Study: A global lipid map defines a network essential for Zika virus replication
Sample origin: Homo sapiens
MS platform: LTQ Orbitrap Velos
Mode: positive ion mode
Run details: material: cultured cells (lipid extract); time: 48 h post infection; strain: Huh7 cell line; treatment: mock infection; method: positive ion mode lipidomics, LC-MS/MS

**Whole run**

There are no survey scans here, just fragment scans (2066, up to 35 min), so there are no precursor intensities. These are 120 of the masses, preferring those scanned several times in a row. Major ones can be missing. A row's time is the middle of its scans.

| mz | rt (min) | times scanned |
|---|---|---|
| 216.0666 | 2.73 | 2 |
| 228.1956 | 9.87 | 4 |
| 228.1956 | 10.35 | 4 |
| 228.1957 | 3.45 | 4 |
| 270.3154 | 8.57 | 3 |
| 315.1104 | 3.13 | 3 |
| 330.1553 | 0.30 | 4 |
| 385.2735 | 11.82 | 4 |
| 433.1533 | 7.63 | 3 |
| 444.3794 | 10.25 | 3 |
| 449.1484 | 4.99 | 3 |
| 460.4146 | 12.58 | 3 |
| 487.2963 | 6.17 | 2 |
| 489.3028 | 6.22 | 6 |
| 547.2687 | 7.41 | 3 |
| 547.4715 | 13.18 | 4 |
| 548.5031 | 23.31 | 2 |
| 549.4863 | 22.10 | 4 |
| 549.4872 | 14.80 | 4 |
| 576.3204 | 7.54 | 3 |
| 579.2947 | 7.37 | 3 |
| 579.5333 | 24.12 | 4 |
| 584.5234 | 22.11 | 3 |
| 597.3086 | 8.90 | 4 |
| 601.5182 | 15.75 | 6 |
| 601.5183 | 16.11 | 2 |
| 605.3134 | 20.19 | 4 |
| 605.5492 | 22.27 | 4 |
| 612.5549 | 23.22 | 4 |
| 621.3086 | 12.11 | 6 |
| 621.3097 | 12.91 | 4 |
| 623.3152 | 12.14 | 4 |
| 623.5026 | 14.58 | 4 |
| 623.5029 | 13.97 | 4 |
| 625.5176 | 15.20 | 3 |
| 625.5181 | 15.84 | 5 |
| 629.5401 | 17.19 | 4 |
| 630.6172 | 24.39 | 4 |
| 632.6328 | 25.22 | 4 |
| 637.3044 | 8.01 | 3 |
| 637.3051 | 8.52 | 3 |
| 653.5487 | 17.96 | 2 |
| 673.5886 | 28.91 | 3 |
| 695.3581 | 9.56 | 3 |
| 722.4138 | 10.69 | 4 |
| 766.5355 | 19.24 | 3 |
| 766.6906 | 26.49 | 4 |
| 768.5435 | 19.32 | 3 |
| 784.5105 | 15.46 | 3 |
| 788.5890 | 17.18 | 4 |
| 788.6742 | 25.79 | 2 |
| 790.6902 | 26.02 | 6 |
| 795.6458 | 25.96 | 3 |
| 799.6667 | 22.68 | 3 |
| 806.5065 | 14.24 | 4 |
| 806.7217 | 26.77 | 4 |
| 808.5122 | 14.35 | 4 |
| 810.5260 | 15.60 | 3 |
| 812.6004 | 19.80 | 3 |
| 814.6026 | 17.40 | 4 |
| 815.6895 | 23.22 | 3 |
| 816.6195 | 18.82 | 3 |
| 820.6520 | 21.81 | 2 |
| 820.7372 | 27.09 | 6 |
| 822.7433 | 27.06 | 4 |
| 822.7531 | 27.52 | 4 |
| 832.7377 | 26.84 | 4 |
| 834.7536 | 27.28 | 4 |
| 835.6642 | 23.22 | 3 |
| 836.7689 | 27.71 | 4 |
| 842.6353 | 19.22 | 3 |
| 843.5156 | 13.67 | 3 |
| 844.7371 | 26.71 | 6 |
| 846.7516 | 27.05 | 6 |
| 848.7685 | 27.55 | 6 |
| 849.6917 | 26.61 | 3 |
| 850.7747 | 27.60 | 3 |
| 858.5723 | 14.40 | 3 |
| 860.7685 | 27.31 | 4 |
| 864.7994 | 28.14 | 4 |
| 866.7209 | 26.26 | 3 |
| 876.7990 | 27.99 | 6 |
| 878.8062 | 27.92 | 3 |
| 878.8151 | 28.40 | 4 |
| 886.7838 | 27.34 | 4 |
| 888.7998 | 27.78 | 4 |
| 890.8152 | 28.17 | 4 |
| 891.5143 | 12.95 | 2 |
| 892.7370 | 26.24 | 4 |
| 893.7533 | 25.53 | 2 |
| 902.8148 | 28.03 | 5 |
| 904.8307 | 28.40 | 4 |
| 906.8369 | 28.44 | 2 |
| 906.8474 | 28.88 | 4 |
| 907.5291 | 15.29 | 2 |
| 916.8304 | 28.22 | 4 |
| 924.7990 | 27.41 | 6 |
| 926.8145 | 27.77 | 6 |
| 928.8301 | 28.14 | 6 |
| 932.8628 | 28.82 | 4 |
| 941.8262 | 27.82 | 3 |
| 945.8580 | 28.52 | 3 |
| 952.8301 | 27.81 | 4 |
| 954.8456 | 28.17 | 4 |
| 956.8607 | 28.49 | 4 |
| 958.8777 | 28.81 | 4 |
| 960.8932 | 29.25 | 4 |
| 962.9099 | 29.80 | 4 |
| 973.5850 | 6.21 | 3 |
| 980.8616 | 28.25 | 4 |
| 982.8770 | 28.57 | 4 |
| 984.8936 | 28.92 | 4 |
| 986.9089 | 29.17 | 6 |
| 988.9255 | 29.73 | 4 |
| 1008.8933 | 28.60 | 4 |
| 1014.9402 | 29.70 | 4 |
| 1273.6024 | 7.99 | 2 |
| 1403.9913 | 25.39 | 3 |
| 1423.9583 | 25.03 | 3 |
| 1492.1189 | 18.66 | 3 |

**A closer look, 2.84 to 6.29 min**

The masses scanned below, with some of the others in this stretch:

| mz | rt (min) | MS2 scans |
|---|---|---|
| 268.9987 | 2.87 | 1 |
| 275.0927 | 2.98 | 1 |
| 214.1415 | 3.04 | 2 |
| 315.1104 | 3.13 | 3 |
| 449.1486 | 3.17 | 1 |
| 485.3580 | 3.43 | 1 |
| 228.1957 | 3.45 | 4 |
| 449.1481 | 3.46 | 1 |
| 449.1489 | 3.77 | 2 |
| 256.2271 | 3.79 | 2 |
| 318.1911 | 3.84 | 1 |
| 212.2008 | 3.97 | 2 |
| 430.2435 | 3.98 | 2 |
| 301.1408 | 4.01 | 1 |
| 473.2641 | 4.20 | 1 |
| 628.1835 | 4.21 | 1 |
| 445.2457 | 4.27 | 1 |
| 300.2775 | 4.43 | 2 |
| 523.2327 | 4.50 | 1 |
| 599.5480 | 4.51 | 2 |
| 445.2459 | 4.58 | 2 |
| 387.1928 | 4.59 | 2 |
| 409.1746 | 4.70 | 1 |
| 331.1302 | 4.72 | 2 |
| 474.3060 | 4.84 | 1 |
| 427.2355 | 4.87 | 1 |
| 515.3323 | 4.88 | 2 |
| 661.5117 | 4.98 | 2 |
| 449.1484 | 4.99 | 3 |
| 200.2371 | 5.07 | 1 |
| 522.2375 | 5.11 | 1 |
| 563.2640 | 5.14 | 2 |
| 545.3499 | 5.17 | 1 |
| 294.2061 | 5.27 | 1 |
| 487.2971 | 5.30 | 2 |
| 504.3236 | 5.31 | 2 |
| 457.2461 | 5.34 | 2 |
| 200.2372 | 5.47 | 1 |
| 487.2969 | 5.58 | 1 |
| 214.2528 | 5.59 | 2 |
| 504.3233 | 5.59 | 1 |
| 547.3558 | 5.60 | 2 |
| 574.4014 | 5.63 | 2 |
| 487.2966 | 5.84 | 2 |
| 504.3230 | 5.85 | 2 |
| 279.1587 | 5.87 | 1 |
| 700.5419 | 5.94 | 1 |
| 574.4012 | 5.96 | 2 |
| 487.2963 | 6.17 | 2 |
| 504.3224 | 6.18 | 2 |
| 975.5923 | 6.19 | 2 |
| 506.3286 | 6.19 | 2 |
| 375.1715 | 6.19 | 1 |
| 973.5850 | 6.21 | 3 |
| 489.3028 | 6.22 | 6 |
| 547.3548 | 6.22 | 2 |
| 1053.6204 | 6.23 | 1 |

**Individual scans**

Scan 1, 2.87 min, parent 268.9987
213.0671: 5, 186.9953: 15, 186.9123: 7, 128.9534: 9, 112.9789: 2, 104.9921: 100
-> Likely salt cluster ion: C6H9O6Na4+. This scan alone may not settle the call.

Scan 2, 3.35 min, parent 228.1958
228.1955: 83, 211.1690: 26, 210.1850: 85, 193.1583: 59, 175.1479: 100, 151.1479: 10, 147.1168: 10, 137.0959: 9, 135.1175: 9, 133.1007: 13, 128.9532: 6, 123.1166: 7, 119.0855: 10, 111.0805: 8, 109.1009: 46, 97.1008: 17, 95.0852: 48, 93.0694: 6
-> The ion is C13H26NO2+. Likely class: Fatty Acyls.
Annotated peaks:
93.0694: C7H9+
95.0852: C7H11+
97.1008: C7H13+
109.1009: C8H13+
111.0805: C7H11O+
119.0855: C9H11+
123.1166: C9H15+
133.1007: C10H13+
135.1175: C10H15+
147.1168: C11H15+
151.1479: C11H19+ (loss of C2H7NO2)
175.1479: C13H19+ (loss of 2 H2O + NH3)
193.1583: C13H21O+ (loss of H2O + NH3)
210.1850: C13H24NO+ (loss of H2O)
211.1690: C13H23O2+ (loss of NH3)
228.1955: C13H26NO2+ precursor

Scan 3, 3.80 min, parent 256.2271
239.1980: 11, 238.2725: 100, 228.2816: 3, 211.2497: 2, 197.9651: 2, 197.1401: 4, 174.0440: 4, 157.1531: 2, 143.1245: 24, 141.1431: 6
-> Ion formula probably C15H30NO2+. This scan alone may not settle the call. Some main peaks are unassigned, so the spectrum may be mixed.

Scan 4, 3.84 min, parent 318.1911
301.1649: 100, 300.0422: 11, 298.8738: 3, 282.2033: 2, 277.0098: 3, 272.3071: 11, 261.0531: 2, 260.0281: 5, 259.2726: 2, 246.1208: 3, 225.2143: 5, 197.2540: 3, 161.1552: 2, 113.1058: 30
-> Losses from the precursor: NH3 to 301.1649. Ranked ion formulas (unconfirmed): C15H28NO6+ 0.28. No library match.

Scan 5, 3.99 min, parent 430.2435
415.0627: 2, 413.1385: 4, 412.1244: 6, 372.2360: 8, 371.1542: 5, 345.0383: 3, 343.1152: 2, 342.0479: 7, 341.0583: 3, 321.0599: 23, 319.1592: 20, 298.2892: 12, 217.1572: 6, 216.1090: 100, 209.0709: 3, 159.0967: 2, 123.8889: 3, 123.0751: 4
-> Ion formula probably C22H32N5O4+.
Annotated peaks:
216.1090: C7H14N5O3+

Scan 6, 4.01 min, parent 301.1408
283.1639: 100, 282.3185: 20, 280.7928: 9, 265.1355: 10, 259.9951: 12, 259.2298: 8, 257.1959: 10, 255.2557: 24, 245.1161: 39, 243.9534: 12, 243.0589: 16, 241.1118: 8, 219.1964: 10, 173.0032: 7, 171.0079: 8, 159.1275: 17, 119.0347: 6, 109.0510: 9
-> The ion is C16H22NaO4+. This ion alone may not settle the call. Some main peaks are unassigned, so the spectrum may be mixed.

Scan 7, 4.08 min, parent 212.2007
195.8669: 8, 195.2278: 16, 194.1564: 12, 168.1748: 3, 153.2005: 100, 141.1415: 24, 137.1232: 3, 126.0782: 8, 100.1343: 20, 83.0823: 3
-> Ion formula probably C13H26NO+. This scan alone may not settle the call. Some main peaks are unassigned, so the spectrum may be mixed.

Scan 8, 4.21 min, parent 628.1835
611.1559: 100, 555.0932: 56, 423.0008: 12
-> Ranked ion formulas (unconfirmed): C25H35NNaO16+ 0.43. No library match.

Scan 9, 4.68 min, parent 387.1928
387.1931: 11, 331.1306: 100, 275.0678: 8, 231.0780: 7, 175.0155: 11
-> Losses from the precursor: C4H8 to 331.1306. Ranked ion formulas (unconfirmed): C19H32O6P+ 0.21. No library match.

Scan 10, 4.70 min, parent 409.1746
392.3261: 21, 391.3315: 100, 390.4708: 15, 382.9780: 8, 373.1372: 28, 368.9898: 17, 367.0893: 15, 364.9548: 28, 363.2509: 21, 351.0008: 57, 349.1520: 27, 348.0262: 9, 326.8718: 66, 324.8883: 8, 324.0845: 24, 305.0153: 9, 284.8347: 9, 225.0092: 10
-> Ion formula probably C23H25N2O5+. Some main peaks are unassigned, so the spectrum may be mixed.

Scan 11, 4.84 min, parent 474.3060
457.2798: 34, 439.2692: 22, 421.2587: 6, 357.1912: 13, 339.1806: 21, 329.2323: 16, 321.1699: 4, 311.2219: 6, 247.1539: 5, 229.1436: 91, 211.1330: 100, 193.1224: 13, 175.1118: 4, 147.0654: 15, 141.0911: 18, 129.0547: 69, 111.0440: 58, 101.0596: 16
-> The ion is C24H44NO8+.
Annotated peaks:
101.0596: C5H9O2+
111.0440: C6H7O2+
129.0547: C6H9O3+
141.0911: C8H13O2+
147.0654: C6H11O4+
175.1118: C12H15O+
193.1224: C12H17O2+
211.1330: C12H19O3+
229.1436: C12H21O4+
247.1539: C12H23O5+
311.2219: C18H31O4+
329.2323: C18H33O5+
357.1912: C18H29O7+
421.2587: C24H37O6+ (loss of 2 H2O + NH3)
439.2692: C24H39O7+ (loss of H2O + NH3)
457.2798: C24H41O8+ (loss of NH3)

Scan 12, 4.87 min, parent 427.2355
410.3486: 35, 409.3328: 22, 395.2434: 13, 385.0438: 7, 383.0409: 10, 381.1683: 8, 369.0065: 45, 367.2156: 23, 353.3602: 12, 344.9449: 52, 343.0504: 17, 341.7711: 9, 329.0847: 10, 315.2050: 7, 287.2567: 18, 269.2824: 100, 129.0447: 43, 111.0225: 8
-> Losses from the precursor: C2H4O2 to 367.2156. Fragments with one fitting formula: 129.0447 C8H5N2+. No formula scored well. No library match.

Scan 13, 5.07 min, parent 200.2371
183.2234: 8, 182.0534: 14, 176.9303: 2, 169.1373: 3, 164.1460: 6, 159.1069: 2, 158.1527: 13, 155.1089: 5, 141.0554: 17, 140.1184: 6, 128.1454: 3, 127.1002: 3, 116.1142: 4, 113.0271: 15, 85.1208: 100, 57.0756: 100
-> Ion formula probably C13H30N+. Some main peaks are unassigned, so the spectrum may be mixed.

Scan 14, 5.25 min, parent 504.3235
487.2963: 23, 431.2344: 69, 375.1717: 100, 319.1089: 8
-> Ion formula probably C29H47NO4P+.
Annotated peaks:
319.1089: C17H20O4P+
375.1717: C21H28O4P+
431.2344: C25H36O4P+ (loss of C4H11N)
487.2963: C29H44O4P+ (loss of NH3)
Candidates for C29H43O4P [M+NH4]+, with the chance of each:
CC(C)(C)c1cc2c(c(C(C)(C)C)c1)OP(=O)(O)Oc1c(cc(C(C)(C)C)cc1C(C)(C)C)C2: 0.47
not listed: 0.53

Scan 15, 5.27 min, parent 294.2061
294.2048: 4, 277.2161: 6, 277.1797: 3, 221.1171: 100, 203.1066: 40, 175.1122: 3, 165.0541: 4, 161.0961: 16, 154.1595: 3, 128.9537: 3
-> C17H28NO3+; most likely C17H24O3 as [M+NH4]+. No structure assigned. Likely class: Benzene and substituted derivatives.
Annotated peaks:
161.0961: C11H13O+
221.1171: C13H17O3+ (loss of C4H11N)
294.2048: C17H28NO3+ precursor

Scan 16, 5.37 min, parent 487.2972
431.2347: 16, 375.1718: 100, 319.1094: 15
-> [M+H]+ of C29H43O4P; best candidate, uncertain: CC(C)(C)c1cc2c(c(C(C)(C)C)c1)OP(=O)(O)Oc1c(cc(C(C)(C)C)cc1C(C)(C)C)C2. Likely class: Organic phosphoric acids and derivatives.
Annotated peaks:
319.1094: C17H20O4P+
375.1718: C21H28O4P+
431.2347: C25H36O4P+ (loss of C4H8)
Candidates for C29H43O4P [M+H]+, with the chance of each:
CC(C)(C)c1cc2c(c(C(C)(C)C)c1)OP(=O)(O)Oc1c(cc(C(C)(C)C)cc1C(C)(C)C)C2: 0.53
CC(C)(C)c1ccc2c(C(C)(C)C)c1Cc1c(C(C)(C)C)ccc(c1C(C)(C)C)OP(=O)(O)O2: 0.04
COP1(=O)Oc2c(cc(C(C)(C)C)cc2C(C)(C)C)-c2cc(C(C)(C)C)cc(C(C)(C)C)c2O1: 0.04
CC(C)(C)c1cc2c(c(C(C)(C)C)c1)Cc1c(cc(C(C)(C)C)cc1C(C)(C)C)OP(=O)(O)O2: 0.04
not listed: 0.35

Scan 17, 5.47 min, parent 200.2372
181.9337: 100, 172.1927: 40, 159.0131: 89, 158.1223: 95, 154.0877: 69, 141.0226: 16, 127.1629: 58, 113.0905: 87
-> Ion formula probably C13H30N+. Some main peaks are unassigned, so the spectrum may be mixed.

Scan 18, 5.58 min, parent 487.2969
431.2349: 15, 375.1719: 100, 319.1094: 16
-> [M+H]+ of C29H43O4P; best candidate, uncertain: CC(C)(C)c1cc2c(c(C(C)(C)C)c1)OP(=O)(O)Oc1c(cc(C(C)(C)C)cc1C(C)(C)C)C2. Likely class: Organic phosphoric acids and derivatives.
Annotated peaks:
319.1094: C17H20O4P+
375.1719: C21H28O4P+
431.2349: C25H36O4P+ (loss of C4H8)
Candidates for C29H43O4P [M+H]+, with the chance of each:
CC(C)(C)c1cc2c(c(C(C)(C)C)c1)OP(=O)(O)Oc1c(cc(C(C)(C)C)cc1C(C)(C)C)C2: 0.53
CC(C)(C)c1ccc2c(C(C)(C)C)c1Cc1c(C(C)(C)C)ccc(c1C(C)(C)C)OP(=O)(O)O2: 0.04
COP1(=O)Oc2c(cc(C(C)(C)C)cc2C(C)(C)C)-c2cc(C(C)(C)C)cc(C(C)(C)C)c2O1: 0.04
CC(C)(C)c1cc2c(c(C(C)(C)C)c1)Cc1c(cc(C(C)(C)C)cc1C(C)(C)C)OP(=O)(O)O2: 0.04
not listed: 0.35

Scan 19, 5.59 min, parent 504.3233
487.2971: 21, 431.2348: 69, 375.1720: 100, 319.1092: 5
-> Comes out with scan 18, and the two masses fit one molecule, C29H43O4P, as [M+H]+ there and [M+NH4]+ here. The ion is then C29H47NO4P+.
Annotated peaks:
319.1092: C17H20O4P+
375.1720: C21H28O4P+
431.2348: C25H36O4P+ (loss of C4H11N)
487.2971: C29H44O4P+ (loss of NH3)
Candidates for C29H43O4P [M+NH4]+, with the chance of each:
CC(C)(C)c1cc2c(c(C(C)(C)C)c1)OP(=O)(O)Oc1c(cc(C(C)(C)C)cc1C(C)(C)C)C2: 0.47
not listed: 0.53

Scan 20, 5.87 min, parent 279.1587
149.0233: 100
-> C16H23O4+; most likely C16H22O4 as [M+H]+. No structure assigned. Likely class: Benzene and substituted derivatives.
Annotated peaks:
149.0233: C8H5O3+
Candidates for C16H22O4 [M+H]+, with the chance of each:
Dibutyl phthalate, CCCCOC(=O)c1ccccc1C(=O)OCCCC: 0.29
Diisobutyl phthalate, CC(C)COC(=O)c1ccccc1C(=O)OCC(C)C: 0.07
Octyl hydrogen phthalate, CCCCCCCCOC(=O)c1ccccc1C(=O)O: 0.06
not listed: 0.58

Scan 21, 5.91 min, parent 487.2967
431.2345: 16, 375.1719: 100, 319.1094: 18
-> [M+H]+ of C29H43O4P; best candidate, uncertain: CC(C)(C)c1cc2c(c(C(C)(C)C)c1)OP(=O)(O)Oc1c(cc(C(C)(C)C)cc1C(C)(C)C)C2. Likely class: Organic phosphoric acids and derivatives.
Annotated peaks:
319.1094: C17H20O4P+
375.1719: C21H28O4P+
431.2345: C25H36O4P+ (loss of C4H8)
Candidates for C29H43O4P [M+H]+, with the chance of each:
CC(C)(C)c1cc2c(c(C(C)(C)C)c1)OP(=O)(O)Oc1c(cc(C(C)(C)C)cc1C(C)(C)C)C2: 0.54
CC(C)(C)c1ccc2c(C(C)(C)C)c1Cc1c(C(C)(C)C)ccc(c1C(C)(C)C)OP(=O)(O)O2: 0.04
COP1(=O)Oc2c(cc(C(C)(C)C)cc2C(C)(C)C)-c2cc(C(C)(C)C)cc(C(C)(C)C)c2O1: 0.04
CC(C)(C)c1cc2c(c(C(C)(C)C)c1)Cc1c(cc(C(C)(C)C)cc1C(C)(C)C)OP(=O)(O)O2: 0.04
not listed: 0.34

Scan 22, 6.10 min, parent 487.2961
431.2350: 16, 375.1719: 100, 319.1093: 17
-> [M+H]+ of C29H43O4P; best candidate, uncertain: CC(C)(C)c1cc2c(c(C(C)(C)C)c1)OP(=O)(O)Oc1c(cc(C(C)(C)C)cc1C(C)(C)C)C2. Likely class: Organic phosphoric acids and derivatives.
Annotated peaks:
319.1093: C17H20O4P+
375.1719: C21H28O4P+
431.2350: C25H36O4P+ (loss of C4H8)
Candidates for C29H43O4P [M+H]+, with the chance of each:
CC(C)(C)c1cc2c(c(C(C)(C)C)c1)OP(=O)(O)Oc1c(cc(C(C)(C)C)cc1C(C)(C)C)C2: 0.53
CC(C)(C)c1ccc2c(C(C)(C)C)c1Cc1c(C(C)(C)C)ccc(c1C(C)(C)C)OP(=O)(O)O2: 0.04
COP1(=O)Oc2c(cc(C(C)(C)C)cc2C(C)(C)C)-c2cc(C(C)(C)C)cc(C(C)(C)C)c2O1: 0.04
CC(C)(C)c1cc2c(c(C(C)(C)C)c1)Cc1c(cc(C(C)(C)C)cc1C(C)(C)C)OP(=O)(O)O2: 0.04
not listed: 0.35

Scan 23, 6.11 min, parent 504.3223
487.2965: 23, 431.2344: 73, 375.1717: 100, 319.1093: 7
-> Appears at about the same time as scan 22, and the two masses fit one molecule, C29H43O4P, as [M+H]+ there and [M+NH4]+ here. That would make the ion C29H47NO4P+.
Annotated peaks:
319.1093: C17H20O4P+
375.1717: C21H28O4P+
431.2344: C25H36O4P+ (loss of C4H11N)
487.2965: C29H44O4P+ (loss of NH3)
Candidates for C29H43O4P [M+NH4]+, with the chance of each:
CC(C)(C)c1cc2c(c(C(C)(C)C)c1)OP(=O)(O)Oc1c(cc(C(C)(C)C)cc1C(C)(C)C)C2: 0.47
not listed: 0.53

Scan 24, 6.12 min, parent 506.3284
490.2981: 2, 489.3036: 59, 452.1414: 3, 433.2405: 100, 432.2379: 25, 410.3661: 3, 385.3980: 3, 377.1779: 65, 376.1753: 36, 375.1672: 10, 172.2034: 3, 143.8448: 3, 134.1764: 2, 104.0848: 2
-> Losses from the precursor: NH3 to 489.3036. Ranked ion formulas (unconfirmed): C29H48NO4S+ 0.57; C32H45ClN3+ 0.14; C23H49NNaO9+ 0.14. Under C29H48NO4S+: assigned ions: 489.3036 C29H45O4S+, 433.2405 C25H37O4S+, 377.1779 C21H29O4S+. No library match.

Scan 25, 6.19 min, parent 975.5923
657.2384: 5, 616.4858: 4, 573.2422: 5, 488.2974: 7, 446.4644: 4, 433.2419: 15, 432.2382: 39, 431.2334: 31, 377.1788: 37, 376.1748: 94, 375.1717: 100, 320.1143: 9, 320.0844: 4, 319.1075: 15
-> Ion formula probably C58H87O8P2+. What was isolated is the M+2 isotope of that ion.

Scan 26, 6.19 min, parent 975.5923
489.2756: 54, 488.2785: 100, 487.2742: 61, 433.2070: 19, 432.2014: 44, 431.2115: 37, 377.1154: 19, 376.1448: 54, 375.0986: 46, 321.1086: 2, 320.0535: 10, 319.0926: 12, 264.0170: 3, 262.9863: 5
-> Ion formula probably C58H87O8P2+. What was isolated is the M+2 isotope of that ion.

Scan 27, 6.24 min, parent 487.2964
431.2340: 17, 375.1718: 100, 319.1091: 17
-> [M+H]+ of C29H43O4P; best candidate, uncertain: CC(C)(C)c1cc2c(c(C(C)(C)C)c1)OP(=O)(O)Oc1c(cc(C(C)(C)C)cc1C(C)(C)C)C2. Likely class: Organic phosphoric acids and derivatives.
Annotated peaks:
319.1091: C17H20O4P+
375.1718: C21H28O4P+
431.2340: C25H36O4P+ (loss of C4H8)
Candidates for C29H43O4P [M+H]+, with the chance of each:
CC(C)(C)c1cc2c(c(C(C)(C)C)c1)OP(=O)(O)Oc1c(cc(C(C)(C)C)cc1C(C)(C)C)C2: 0.54
CC(C)(C)c1ccc2c(C(C)(C)C)c1Cc1c(C(C)(C)C)ccc(c1C(C)(C)C)OP(=O)(O)O2: 0.04
COP1(=O)Oc2c(cc(C(C)(C)C)cc2C(C)(C)C)-c2cc(C(C)(C)C)cc(C(C)(C)C)c2O1: 0.04
CC(C)(C)c1cc2c(c(C(C)(C)C)c1)Cc1c(cc(C(C)(C)C)cc1C(C)(C)C)OP(=O)(O)O2: 0.04
not listed: 0.34

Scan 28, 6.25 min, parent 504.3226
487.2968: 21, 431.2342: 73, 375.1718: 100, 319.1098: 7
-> Elutes with scan 22, and the two masses fit one molecule, C29H43O4P, as [M+H]+ there and [M+NH4]+ here. So this ion is probably C29H47NO4P+.
Annotated peaks:
319.1098: C17H20O4P+
375.1718: C21H28O4P+
431.2342: C25H36O4P+ (loss of C4H11N)
487.2968: C29H44O4P+ (loss of NH3)
Candidates for C29H43O4P [M+NH4]+, with the chance of each:
CC(C)(C)c1cc2c(c(C(C)(C)C)c1)OP(=O)(O)Oc1c(cc(C(C)(C)C)cc1C(C)(C)C)C2: 0.47
not listed: 0.53

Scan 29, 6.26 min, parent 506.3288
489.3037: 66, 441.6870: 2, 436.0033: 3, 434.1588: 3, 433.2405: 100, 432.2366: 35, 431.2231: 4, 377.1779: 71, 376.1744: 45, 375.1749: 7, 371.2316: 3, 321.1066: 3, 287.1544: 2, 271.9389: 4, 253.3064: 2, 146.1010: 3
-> Losses from the precursor: NH3 to 489.3037. Ranked ion formulas (unconfirmed): C32H45ClN3+ 0.14. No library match.

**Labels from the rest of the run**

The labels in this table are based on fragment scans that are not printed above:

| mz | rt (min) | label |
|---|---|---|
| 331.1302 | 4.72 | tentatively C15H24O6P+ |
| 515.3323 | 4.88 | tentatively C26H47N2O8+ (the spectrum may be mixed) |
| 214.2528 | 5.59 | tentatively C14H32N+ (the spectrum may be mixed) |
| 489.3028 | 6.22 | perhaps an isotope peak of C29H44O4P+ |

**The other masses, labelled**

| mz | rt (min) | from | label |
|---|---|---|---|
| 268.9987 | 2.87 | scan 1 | probably a salt cluster ion |
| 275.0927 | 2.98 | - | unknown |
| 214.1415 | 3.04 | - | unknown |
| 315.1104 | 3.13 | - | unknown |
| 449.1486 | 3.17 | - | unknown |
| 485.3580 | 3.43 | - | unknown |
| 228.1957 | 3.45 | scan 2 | C13H26NO2+ |
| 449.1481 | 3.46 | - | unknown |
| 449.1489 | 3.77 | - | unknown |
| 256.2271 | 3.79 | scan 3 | tentatively C15H30NO2+ (the spectrum may be mixed) |
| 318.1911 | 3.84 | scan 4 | unknown |
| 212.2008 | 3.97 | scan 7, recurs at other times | tentatively C13H26NO+ (the spectrum may be mixed) (perhaps background, or a peak's tail) |
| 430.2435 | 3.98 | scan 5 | tentatively C22H32N5O4+ |
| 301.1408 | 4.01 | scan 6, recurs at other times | probably C16H22NaO4+ (the spectrum may be mixed) (perhaps background, or a peak's tail) |
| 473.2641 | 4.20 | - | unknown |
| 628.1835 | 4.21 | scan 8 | unknown |
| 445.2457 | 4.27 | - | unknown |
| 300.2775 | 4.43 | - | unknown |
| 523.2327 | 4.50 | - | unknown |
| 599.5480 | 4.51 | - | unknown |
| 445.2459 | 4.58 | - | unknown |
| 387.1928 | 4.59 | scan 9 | unknown |
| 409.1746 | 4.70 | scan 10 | tentatively C23H25N2O5+ (the spectrum may be mixed) |
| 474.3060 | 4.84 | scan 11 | C24H44NO8+ |
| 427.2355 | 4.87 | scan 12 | unknown |
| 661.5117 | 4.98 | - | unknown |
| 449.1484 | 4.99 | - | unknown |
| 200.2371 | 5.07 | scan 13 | tentatively C13H30N+ (the spectrum may be mixed) |
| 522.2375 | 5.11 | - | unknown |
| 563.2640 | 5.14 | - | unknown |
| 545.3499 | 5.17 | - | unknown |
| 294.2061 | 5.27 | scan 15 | probably C17H24O3 [M+NH4]+ |
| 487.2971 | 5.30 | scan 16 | tentatively CC(C)(C)c1cc2c(c(C(C)(C)C)c1)OP(=O)(O)Oc1c(cc(C(C)(C)C)cc1C(C)(C)C)C2, C29H43O4P [M+H]+, usually a lab contaminant |
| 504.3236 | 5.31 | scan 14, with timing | probably [M+NH4]+ of the molecule that gives 487.2971 (C29H43O4P), usually a lab contaminant |
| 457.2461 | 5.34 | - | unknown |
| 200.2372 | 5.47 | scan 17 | tentatively C13H30N+ (the spectrum may be mixed) |
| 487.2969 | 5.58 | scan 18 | tentatively CC(C)(C)c1cc2c(c(C(C)(C)C)c1)OP(=O)(O)Oc1c(cc(C(C)(C)C)cc1C(C)(C)C)C2, C29H43O4P [M+H]+, usually a lab contaminant |
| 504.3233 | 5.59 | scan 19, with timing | probably [M+NH4]+ of the molecule that gives 487.2969 (C29H43O4P), usually a lab contaminant |
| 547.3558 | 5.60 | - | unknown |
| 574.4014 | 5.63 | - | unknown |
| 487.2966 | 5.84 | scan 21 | tentatively CC(C)(C)c1cc2c(c(C(C)(C)C)c1)OP(=O)(O)Oc1c(cc(C(C)(C)C)cc1C(C)(C)C)C2, C29H43O4P [M+H]+, usually a lab contaminant |
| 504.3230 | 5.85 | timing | probably [M+NH4]+ of the molecule that gives 487.2966 (C29H43O4P), usually a lab contaminant |
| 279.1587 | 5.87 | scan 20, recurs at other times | probably C16H22O4 [M+H]+ (perhaps background, or a peak's tail) |
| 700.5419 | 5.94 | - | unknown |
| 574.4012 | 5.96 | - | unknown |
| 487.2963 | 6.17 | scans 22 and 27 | tentatively CC(C)(C)c1cc2c(c(C(C)(C)C)c1)OP(=O)(O)Oc1c(cc(C(C)(C)C)cc1C(C)(C)C)C2, C29H43O4P [M+H]+, usually a lab contaminant |
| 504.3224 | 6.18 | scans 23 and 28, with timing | probably [M+NH4]+ of the molecule that gives 487.2963 (C29H43O4P), usually a lab contaminant |
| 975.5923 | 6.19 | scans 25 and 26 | perhaps an isotope peak of C58H87O8P2+ |
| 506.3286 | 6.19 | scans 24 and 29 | unknown |
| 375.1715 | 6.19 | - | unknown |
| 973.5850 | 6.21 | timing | probably [2M+H]+ of the molecule that gives 487.2963 (C29H43O4P), usually a lab contaminant |
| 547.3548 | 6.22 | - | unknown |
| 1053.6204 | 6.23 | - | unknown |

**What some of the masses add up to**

- At 5.30 min, 2 masses probably come from one molecule, tentatively CC(C)(C)c1cc2c(c(C(C)(C)C)c1)OP(=O)(O)Oc1c(cc(C(C)(C)C)cc1C(C)(C)C)C2 (C29H43O4P), usually a lab contaminant: 487.2971 [M+H]+ and 504.3236 [M+NH4]+.
- At 5.58 min, 2 masses probably come from one molecule, tentatively CC(C)(C)c1cc2c(c(C(C)(C)C)c1)OP(=O)(O)Oc1c(cc(C(C)(C)C)cc1C(C)(C)C)C2 (C29H43O4P), usually a lab contaminant: 487.2969 [M+H]+ and 504.3233 [M+NH4]+.
- At 5.84 min, 2 masses probably come from one molecule, tentatively CC(C)(C)c1cc2c(c(C(C)(C)C)c1)OP(=O)(O)Oc1c(cc(C(C)(C)C)cc1C(C)(C)C)C2 (C29H43O4P), usually a lab contaminant: 487.2966 [M+H]+ and 504.3230 [M+NH4]+.
- At 6.17 min, 3 masses probably come from one molecule, tentatively CC(C)(C)c1cc2c(c(C(C)(C)C)c1)OP(=O)(O)Oc1c(cc(C(C)(C)C)cc1C(C)(C)C)C2 (C29H43O4P), usually a lab contaminant: 487.2963 [M+H]+, 504.3224 [M+NH4]+ and 973.5850 [2M+H]+.